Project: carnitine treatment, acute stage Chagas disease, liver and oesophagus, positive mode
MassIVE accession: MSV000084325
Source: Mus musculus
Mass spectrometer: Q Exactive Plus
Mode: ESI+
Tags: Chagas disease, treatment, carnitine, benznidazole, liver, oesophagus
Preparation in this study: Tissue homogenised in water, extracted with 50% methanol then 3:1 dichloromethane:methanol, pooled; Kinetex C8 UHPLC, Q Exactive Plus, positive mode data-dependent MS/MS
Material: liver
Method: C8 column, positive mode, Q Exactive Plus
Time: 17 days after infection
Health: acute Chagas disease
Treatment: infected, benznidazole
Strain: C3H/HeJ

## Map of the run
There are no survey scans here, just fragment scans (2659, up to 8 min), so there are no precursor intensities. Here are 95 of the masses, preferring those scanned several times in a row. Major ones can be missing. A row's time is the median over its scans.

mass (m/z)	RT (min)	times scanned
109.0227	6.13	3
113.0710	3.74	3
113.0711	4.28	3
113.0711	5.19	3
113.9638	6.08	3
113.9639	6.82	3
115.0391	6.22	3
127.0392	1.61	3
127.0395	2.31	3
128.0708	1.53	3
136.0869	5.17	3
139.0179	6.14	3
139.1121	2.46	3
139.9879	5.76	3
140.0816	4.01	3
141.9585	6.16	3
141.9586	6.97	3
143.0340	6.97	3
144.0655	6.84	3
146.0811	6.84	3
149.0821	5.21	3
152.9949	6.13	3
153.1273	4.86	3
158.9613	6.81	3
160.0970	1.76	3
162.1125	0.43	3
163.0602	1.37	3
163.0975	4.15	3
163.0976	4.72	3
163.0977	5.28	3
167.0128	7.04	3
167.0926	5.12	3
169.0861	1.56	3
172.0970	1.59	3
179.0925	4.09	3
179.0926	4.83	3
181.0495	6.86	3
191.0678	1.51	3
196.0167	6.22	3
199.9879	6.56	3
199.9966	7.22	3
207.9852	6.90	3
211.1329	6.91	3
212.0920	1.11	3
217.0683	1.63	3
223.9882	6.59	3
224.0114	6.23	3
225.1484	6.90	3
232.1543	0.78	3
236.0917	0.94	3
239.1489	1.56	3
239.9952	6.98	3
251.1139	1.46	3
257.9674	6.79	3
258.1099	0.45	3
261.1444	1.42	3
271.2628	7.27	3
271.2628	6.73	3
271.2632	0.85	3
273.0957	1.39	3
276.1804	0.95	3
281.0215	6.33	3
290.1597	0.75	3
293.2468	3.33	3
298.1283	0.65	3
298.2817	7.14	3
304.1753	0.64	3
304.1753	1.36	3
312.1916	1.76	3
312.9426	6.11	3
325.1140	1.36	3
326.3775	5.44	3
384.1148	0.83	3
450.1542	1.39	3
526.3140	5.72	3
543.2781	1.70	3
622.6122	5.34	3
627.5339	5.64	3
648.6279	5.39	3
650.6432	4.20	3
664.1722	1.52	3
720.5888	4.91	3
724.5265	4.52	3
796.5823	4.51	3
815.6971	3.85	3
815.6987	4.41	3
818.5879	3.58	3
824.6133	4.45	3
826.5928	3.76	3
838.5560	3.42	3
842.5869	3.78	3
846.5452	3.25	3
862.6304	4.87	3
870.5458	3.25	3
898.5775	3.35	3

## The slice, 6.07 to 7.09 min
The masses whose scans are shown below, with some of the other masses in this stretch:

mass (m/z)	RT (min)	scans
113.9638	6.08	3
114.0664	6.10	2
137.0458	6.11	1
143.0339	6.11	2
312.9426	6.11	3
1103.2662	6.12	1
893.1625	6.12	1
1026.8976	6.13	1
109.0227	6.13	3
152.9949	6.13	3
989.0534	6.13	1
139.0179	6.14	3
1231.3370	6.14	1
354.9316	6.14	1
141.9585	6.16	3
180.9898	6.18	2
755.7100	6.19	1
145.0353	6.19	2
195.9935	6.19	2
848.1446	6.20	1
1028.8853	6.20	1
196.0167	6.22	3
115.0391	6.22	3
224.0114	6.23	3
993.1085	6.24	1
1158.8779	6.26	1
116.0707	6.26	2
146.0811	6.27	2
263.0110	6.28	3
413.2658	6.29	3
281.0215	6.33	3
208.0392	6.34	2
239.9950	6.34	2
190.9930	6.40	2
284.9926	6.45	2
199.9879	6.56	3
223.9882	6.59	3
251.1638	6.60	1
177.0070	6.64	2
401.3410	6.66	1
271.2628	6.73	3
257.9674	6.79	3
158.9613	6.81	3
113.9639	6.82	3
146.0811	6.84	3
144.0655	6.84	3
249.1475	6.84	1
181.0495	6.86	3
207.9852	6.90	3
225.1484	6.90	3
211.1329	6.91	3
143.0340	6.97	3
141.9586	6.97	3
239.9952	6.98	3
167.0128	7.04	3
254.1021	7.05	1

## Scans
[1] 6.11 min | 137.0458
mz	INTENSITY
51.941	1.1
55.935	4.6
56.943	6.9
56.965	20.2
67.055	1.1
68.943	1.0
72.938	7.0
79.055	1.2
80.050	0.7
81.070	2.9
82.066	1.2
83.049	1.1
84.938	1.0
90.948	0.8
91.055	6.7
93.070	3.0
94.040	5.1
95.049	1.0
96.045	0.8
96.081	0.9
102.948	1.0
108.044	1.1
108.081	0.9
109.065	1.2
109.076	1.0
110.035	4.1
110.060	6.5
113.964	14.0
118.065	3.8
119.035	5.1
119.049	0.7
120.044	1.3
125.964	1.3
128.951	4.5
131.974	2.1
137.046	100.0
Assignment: Composition C5H5N4O+; not identified further.

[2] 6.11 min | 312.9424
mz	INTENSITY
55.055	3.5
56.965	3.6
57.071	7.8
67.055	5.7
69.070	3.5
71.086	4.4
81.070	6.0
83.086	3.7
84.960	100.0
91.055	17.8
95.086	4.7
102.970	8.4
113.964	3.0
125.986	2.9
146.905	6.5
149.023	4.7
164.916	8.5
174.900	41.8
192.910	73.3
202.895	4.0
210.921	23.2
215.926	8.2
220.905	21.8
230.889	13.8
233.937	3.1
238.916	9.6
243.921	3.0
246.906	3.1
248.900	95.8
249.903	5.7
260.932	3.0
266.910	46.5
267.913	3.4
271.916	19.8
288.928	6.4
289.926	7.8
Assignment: Reads as inorganic or metal-containing ion.

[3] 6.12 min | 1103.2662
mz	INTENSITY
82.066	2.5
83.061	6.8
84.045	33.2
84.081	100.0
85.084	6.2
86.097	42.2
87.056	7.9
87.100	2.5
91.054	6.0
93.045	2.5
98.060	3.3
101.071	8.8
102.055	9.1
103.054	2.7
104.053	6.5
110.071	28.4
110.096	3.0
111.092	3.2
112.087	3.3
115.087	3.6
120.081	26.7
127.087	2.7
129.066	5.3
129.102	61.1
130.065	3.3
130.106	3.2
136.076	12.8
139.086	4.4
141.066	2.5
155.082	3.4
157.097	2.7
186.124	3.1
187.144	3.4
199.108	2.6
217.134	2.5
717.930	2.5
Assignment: Low-mass fragments fit 129.066 C5H9N2O2+, 120.081 C8H10N+, 110.071 C5H8N3+, 102.055 C4H8NO2+, 101.071 C4H9N2O+, 91.054 C7H7+, 87.056 C3H7N2O+, 86.097 C5H12N+, 84.081 C5H10N+, 84.045 C4H6NO+, 83.061 C4H7N2+. Possible markers: 120.081 (phenylalanine immonium), 110.071 (histidine immonium), 86.097 (leucine or isoleucine immonium). No confident formula. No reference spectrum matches.

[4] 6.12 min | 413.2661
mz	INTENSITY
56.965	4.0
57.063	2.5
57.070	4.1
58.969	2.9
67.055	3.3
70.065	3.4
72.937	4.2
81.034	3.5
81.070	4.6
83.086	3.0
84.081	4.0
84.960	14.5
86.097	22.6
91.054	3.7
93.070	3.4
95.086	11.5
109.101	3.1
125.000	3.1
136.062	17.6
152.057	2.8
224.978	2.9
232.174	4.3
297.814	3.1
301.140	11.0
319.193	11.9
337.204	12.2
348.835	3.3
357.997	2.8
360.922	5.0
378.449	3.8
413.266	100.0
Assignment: Low-mass fragments fit 109.101 C8H13+, 95.086 C7H11+, 93.070 C7H9+, 91.054 C7H7+, 86.097 C5H12N+, 84.081 C5H10N+, 83.086 C6H11+, 81.070 C6H9+, 81.034 C5H5O+, 70.065 C4H8N+, 67.055 C5H7+, 57.070 C4H9+. Possible markers: 91.054 (benzyl or tropylium), 86.097 (leucine or isoleucine immonium), 84.081 (lysine or pipecolate immonium). No confident formula. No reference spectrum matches.

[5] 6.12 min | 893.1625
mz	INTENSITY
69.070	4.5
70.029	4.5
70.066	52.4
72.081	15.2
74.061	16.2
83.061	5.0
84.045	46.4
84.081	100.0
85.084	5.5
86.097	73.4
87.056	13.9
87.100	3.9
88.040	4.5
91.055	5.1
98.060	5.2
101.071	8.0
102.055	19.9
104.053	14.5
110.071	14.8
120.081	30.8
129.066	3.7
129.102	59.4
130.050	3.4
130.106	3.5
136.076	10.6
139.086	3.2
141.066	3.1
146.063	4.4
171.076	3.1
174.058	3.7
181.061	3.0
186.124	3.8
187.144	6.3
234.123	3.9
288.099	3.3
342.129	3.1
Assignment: Low-mass fragments fit 120.081 C8H10N+, 110.071 C5H8N3+, 102.055 C4H8NO2+, 101.071 C4H9N2O+, 98.060 C5H8NO+, 91.055 C7H7+, 87.056 C3H7N2O+, 86.097 C5H12N+, 84.081 C5H10N+, 84.045 C4H6NO+, 83.061 C4H7N2+, 74.061 C3H8NO+, 72.081 C4H10N+, 70.066 C4H8N+. Possible markers: 120.081 (phenylalanine immonium), 86.097 (leucine or isoleucine immonium), 84.081 (lysine or pipecolate immonium). No confident formula. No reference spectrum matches.

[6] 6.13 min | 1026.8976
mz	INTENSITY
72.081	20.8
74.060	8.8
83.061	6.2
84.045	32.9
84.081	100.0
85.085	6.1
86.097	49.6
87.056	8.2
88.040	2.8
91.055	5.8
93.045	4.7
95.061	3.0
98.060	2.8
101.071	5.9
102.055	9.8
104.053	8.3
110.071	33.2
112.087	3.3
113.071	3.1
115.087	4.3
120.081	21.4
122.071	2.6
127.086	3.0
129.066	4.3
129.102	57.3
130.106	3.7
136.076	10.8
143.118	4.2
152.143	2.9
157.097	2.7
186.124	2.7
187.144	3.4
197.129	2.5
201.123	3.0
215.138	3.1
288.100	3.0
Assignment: Low-mass fragments fit 120.081 C8H10N+, 110.071 C5H8N3+, 102.055 C4H8NO2+, 101.071 C4H9N2O+, 91.055 C7H7+, 87.056 C3H7N2O+, 86.097 C5H12N+, 84.081 C5H10N+, 84.045 C4H6NO+, 83.061 C4H7N2+, 74.060 C3H8NO+, 72.081 C4H10N+. Possible markers: 120.081 (phenylalanine immonium), 110.071 (histidine immonium), 86.097 (leucine or isoleucine immonium). No confident formula. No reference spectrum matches.

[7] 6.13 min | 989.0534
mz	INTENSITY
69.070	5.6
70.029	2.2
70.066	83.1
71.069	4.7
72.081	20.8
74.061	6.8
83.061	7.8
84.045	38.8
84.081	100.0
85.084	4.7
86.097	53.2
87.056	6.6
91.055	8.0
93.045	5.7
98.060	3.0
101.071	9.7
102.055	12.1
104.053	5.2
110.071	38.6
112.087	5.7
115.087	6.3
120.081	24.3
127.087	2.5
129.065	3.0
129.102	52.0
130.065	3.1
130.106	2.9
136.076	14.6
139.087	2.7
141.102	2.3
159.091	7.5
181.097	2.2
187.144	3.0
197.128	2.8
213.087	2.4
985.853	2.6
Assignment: Low-mass fragments fit 159.091 C10H11N2+, 120.081 C8H10N+, 115.087 C5H11N2O+, 110.071 C5H8N3+, 102.055 C4H8NO2+, 101.071 C4H9N2O+, 93.045 C5H5N2+, 91.055 C7H7+, 87.056 C3H7N2O+, 86.097 C5H12N+, 84.081 C5H10N+, 84.045 C4H6NO+, 83.061 C4H7N2+, 74.061 C3H8NO+, 72.081 C4H10N+, 70.066 C4H8N+, 69.070 C5H9+. Possible markers: 120.081 (phenylalanine immonium), 110.071 (histidine immonium), 86.097 (leucine or isoleucine immonium). No confident formula. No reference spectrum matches.

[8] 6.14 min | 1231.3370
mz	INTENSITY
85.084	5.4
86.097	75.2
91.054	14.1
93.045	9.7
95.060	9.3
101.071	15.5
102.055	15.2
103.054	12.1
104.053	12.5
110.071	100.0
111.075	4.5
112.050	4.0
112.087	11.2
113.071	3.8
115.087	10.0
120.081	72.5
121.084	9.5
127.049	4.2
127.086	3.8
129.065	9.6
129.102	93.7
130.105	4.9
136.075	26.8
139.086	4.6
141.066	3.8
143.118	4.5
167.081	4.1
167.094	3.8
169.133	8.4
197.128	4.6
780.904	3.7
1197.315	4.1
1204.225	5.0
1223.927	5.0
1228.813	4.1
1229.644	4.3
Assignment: Low-mass fragments fit 129.065 C5H9N2O2+, 120.081 C8H10N+, 115.087 C5H11N2O+, 110.071 C5H8N3+, 103.054 C8H7+, 102.055 C4H8NO2+, 101.071 C4H9N2O+, 95.060 C5H7N2+, 93.045 C5H5N2+, 91.054 C7H7+, 86.097 C5H12N+. Possible markers: 120.081 (phenylalanine immonium), 110.071 (histidine immonium), 86.097 (leucine or isoleucine immonium). No confident formula. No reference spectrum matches.

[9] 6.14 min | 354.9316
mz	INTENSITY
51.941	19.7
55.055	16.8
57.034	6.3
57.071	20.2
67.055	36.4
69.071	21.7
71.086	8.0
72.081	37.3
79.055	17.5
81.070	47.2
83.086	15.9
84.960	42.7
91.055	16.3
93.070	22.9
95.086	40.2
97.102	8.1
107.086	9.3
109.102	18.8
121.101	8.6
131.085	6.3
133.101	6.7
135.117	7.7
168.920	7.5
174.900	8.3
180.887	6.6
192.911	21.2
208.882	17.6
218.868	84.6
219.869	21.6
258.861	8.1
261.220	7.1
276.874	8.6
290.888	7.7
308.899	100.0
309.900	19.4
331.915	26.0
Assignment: Reads as inorganic or metal-containing ion. A better scan would help confirm this.

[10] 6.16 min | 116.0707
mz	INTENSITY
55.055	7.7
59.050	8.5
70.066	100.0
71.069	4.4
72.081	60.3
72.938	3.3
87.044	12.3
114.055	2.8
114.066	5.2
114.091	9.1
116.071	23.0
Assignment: [M+H]+ of C5H9NO2; best candidate, uncertain: Proline, O=C(O)C1CCCN1. Likely class: Carboxylic acids and derivatives.
Fragment ions: 116.071: precursor | 87.044: C4H7O2+ loss of CH3N | 72.081: C4H10N+ loss of CO2 | 70.066: C4H8N+ loss of CH2O2 | 59.050: C3H7O+ loss of C2H3NO | 55.055: C4H7+ loss of CH3NO2
Structure candidates for C5H9NO2 [M+H]+, most likely first: 68% Proline, O=C(O)C1CCCN1 | 4% 2-imino-3-methylbutanoic acid, CC(C)C(=N)C(=O)O | 3% 2-(prop-1-enylamino)acetic acid, CC=CNCC(=O)O | 25% not listed

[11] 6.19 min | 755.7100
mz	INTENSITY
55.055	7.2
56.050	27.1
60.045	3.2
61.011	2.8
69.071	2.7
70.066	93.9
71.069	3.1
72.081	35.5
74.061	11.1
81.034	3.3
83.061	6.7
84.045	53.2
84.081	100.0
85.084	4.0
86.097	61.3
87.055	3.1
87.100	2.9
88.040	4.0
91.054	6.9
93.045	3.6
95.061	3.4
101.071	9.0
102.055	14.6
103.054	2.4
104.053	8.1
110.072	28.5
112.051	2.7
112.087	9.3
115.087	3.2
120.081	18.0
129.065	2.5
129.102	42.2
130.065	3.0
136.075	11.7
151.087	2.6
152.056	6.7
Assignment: Low-mass fragments fit 120.081 C8H10N+, 102.055 C4H8NO2+, 101.071 C4H9N2O+, 91.054 C7H7+, 86.097 C5H12N+, 84.081 C5H10N+, 84.045 C4H6NO+, 83.061 C4H7N2+, 74.061 C3H8NO+, 72.081 C4H10N+, 70.066 C4H8N+, 56.050 C3H6N+, 55.055 C4H7+. Possible markers: 120.081 (phenylalanine immonium), 86.097 (leucine or isoleucine immonium), 84.081 (lysine or pipecolate immonium). No confident formula. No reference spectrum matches.

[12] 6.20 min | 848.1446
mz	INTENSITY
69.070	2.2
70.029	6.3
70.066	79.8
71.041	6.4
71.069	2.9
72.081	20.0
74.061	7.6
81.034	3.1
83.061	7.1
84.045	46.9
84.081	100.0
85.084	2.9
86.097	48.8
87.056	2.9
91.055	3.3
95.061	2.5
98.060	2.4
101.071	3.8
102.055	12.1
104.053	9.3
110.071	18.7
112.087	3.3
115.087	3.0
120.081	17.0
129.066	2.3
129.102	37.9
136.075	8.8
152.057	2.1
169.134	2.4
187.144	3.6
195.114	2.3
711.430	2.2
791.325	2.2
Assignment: Low-mass fragments fit 120.081 C8H10N+, 110.071 C5H8N3+, 102.055 C4H8NO2+, 86.097 C5H12N+, 84.081 C5H10N+, 84.045 C4H6NO+, 83.061 C4H7N2+, 74.061 C3H8NO+, 72.081 C4H10N+, 70.066 C4H8N+, 70.029 C3H4NO+. Possible markers: 120.081 (phenylalanine immonium), 110.071 (histidine immonium), 86.097 (leucine or isoleucine immonium). No confident formula. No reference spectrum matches.

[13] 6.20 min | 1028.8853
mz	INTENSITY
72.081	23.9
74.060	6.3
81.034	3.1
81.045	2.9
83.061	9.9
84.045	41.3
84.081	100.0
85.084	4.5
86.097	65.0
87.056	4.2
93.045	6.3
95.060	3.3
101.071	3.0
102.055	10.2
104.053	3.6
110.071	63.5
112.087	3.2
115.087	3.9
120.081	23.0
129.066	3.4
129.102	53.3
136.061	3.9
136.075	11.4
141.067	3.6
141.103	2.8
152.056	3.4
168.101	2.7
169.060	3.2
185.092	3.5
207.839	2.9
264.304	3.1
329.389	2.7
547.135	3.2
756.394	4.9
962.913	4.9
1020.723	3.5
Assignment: Low-mass fragments fit 120.081 C8H10N+, 110.071 C5H8N3+, 102.055 C4H8NO2+, 93.045 C5H5N2+, 86.097 C5H12N+, 84.081 C5H10N+, 84.045 C4H6NO+, 83.061 C4H7N2+, 74.060 C3H8NO+, 72.081 C4H10N+. Possible markers: 120.081 (phenylalanine immonium), 110.071 (histidine immonium), 86.097 (leucine or isoleucine immonium). No confident formula. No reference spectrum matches.

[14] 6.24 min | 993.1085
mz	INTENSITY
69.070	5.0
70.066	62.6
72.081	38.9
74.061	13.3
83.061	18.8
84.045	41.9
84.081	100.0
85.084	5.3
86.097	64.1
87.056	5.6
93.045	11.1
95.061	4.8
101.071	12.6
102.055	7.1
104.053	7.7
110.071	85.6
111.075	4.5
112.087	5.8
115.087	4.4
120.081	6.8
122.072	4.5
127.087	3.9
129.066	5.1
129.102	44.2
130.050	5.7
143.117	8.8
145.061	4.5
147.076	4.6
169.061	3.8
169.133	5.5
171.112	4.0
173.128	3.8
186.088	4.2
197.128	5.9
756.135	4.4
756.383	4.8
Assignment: Low-mass fragments fit 130.050 C5H8NO3+, 129.066 C5H9N2O2+, 120.081 C8H10N+, 112.087 C5H10N3+, 110.071 C5H8N3+, 102.055 C4H8NO2+, 101.071 C4H9N2O+, 93.045 C5H5N2+, 87.056 C3H7N2O+, 86.097 C5H12N+, 84.081 C5H10N+, 84.045 C4H6NO+, 83.061 C4H7N2+, 74.061 C3H8NO+, 72.081 C4H10N+, 70.066 C4H8N+, 69.070 C5H9+. Possible markers: 110.071 (histidine immonium), 86.097 (leucine or isoleucine immonium), 84.081 (lysine or pipecolate immonium). No confident formula. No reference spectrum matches.

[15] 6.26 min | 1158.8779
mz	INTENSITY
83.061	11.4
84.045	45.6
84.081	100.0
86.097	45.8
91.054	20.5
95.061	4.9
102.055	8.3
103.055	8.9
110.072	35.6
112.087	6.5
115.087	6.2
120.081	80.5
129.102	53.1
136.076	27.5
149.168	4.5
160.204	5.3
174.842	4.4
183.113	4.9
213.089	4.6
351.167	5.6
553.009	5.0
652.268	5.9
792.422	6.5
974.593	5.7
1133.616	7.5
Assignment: Low-mass fragments fit 120.081 C8H10N+, 115.087 C5H11N2O+, 103.055 C8H7+, 102.055 C4H8NO2+, 91.054 C7H7+, 86.097 C5H12N+, 84.081 C5H10N+, 84.045 C4H6NO+, 83.061 C4H7N2+. Possible markers: 120.081 (phenylalanine immonium), 91.054 (benzyl or tropylium), 86.097 (leucine or isoleucine immonium). No confident formula. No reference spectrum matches.

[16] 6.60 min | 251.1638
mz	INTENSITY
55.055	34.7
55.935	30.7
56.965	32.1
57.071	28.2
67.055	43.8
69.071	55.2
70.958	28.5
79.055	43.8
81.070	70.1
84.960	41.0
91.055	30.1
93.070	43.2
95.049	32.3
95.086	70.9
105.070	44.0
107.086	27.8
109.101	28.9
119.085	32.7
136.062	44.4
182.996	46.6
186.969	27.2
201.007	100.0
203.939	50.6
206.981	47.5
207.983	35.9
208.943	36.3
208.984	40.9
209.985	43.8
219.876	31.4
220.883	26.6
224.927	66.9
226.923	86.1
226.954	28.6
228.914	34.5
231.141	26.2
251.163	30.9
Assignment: Composition C15H23O3+; not identified further. Much of the strong signal is not assigned to this ion.

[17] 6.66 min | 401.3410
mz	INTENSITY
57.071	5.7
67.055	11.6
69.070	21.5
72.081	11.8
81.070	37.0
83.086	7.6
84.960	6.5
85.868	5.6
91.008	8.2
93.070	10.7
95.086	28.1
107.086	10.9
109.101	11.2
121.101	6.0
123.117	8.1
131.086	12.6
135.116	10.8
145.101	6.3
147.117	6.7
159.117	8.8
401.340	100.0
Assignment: Composition C27H45O2+; not identified further. Likely class: Steroids and steroid derivatives.
Fragment ions: 401.340: precursor | 159.117: C12H15+ | 147.117: C11H15+ | 145.101: C11H13+ | 131.086: C10H11+ | 123.117: C9H15+ | 121.101: C9H13+ | 109.101: C8H13+ | 107.086: C8H11+ | 95.086: C7H11+ | 93.070: C7H9+ | 83.086: C6H11+ | 81.070: C6H9+ | 69.070: C5H9+ | 67.055: C5H7+ | 57.071: C4H9+

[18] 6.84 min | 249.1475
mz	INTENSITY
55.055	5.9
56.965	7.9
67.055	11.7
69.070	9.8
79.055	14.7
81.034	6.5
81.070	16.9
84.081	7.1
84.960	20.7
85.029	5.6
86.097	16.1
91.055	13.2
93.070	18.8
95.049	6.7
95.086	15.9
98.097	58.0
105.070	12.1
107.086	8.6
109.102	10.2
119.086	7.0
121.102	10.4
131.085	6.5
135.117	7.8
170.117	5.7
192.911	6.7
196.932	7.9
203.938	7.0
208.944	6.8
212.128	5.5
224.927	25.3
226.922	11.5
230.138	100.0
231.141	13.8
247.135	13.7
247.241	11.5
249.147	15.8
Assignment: Low-mass fragments fit 135.117 C10H15+, 131.085 C10H11+, 121.102 C9H13+, 119.086 C9H11+, 109.102 C8H13+, 107.086 C8H11+, 105.070 C8H9+, 98.097 C6H12N+, 95.086 C7H11+, 95.049 C6H7O+, 93.070 C7H9+, 91.055 C7H7+, 86.097 C5H12N+, 85.029 C4H5O2+, 84.081 C5H10N+, 81.070 C6H9+, 81.034 C5H5O+, 79.055 C6H7+, 69.070 C5H9+, 67.055 C5H7+, 55.055 C4H7+. Possible markers: 86.097 (leucine or isoleucine immonium). No confident formula. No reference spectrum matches.

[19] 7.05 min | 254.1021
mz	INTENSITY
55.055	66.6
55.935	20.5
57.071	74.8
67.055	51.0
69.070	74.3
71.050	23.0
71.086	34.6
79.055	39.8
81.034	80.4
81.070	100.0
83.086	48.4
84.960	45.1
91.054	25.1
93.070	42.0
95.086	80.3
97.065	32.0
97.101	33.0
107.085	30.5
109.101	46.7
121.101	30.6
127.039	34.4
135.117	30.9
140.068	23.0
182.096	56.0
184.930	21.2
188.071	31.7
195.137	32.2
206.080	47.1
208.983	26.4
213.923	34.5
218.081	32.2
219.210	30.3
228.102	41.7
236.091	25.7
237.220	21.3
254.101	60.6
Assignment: Mass differences fit H2O to 236.091, 2 H2O to 218.081. Formula candidates: C12H16NO5+ 0.88. Top candidate: [M+H]+ of C12H15NO5. Assuming C12H16NO5+: assigned ions: 236.091 C12H14NO4+, 218.081 C12H12NO3+, 206.080 C11H12NO3+, 188.071 C11H10NO2+, 135.117 C10H15+, 127.039 C6H7O3+, 121.101 C9H13+, 109.101 C8H13+, 107.085 C8H11+, 97.101 C7H13+, 97.065 C6H9O+, 95.086 C7H11+, 93.070 C7H9+, 91.054 C7H7+, 83.086 C6H11+, 81.070 C6H9+, 81.034 C5H5O+, 79.055 C6H7+, 71.086 C5H11+, 71.050 C4H7O+, 69.070 C5H9+, 67.055 C5H7+, 57.071 C4H9+, 55.055 C4H7+. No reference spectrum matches.

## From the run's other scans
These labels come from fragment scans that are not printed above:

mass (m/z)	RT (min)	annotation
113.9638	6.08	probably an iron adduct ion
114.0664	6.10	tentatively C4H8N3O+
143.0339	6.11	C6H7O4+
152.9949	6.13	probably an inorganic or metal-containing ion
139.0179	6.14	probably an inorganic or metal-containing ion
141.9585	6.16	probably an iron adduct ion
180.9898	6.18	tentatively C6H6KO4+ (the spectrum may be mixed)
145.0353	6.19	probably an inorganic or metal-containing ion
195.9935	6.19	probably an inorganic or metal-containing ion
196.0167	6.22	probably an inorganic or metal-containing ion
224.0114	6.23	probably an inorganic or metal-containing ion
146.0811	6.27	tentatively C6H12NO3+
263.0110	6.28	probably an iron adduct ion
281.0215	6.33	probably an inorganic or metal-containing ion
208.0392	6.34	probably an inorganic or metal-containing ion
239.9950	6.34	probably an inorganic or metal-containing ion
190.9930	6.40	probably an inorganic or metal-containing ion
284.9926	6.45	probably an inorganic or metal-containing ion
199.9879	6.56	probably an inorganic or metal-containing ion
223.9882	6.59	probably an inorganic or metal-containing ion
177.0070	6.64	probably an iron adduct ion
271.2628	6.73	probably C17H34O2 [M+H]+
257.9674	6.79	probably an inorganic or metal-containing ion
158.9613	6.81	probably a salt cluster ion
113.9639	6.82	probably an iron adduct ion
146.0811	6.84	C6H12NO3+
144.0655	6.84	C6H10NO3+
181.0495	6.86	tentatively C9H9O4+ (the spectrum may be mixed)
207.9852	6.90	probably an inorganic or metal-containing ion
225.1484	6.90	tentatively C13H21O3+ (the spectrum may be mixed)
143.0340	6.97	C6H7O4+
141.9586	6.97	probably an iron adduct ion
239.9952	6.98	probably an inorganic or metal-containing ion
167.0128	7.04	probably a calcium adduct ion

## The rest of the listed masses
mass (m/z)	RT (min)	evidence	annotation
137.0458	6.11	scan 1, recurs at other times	probably C5H5N4O+ (perhaps background, or a peak's tail)
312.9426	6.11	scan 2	probably an inorganic or metal-containing ion
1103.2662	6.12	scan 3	not assigned
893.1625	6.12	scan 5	not assigned
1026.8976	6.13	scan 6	not assigned
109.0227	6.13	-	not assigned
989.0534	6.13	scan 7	not assigned
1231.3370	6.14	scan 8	not assigned
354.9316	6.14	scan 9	probably an inorganic or metal-containing ion
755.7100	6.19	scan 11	not assigned
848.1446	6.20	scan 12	not assigned
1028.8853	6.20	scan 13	not assigned
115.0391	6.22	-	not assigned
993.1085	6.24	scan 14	not assigned
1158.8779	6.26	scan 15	not assigned
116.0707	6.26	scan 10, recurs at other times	tentatively Proline, C5H9NO2 [M+H]+ (perhaps background, or a peak's tail)
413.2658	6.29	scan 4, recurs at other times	not assigned (perhaps background, or a peak's tail)
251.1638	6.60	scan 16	probably C15H23O3+ (the spectrum may be mixed)
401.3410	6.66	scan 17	C27H45O2+
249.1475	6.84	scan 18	not assigned
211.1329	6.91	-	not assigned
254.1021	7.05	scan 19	not assigned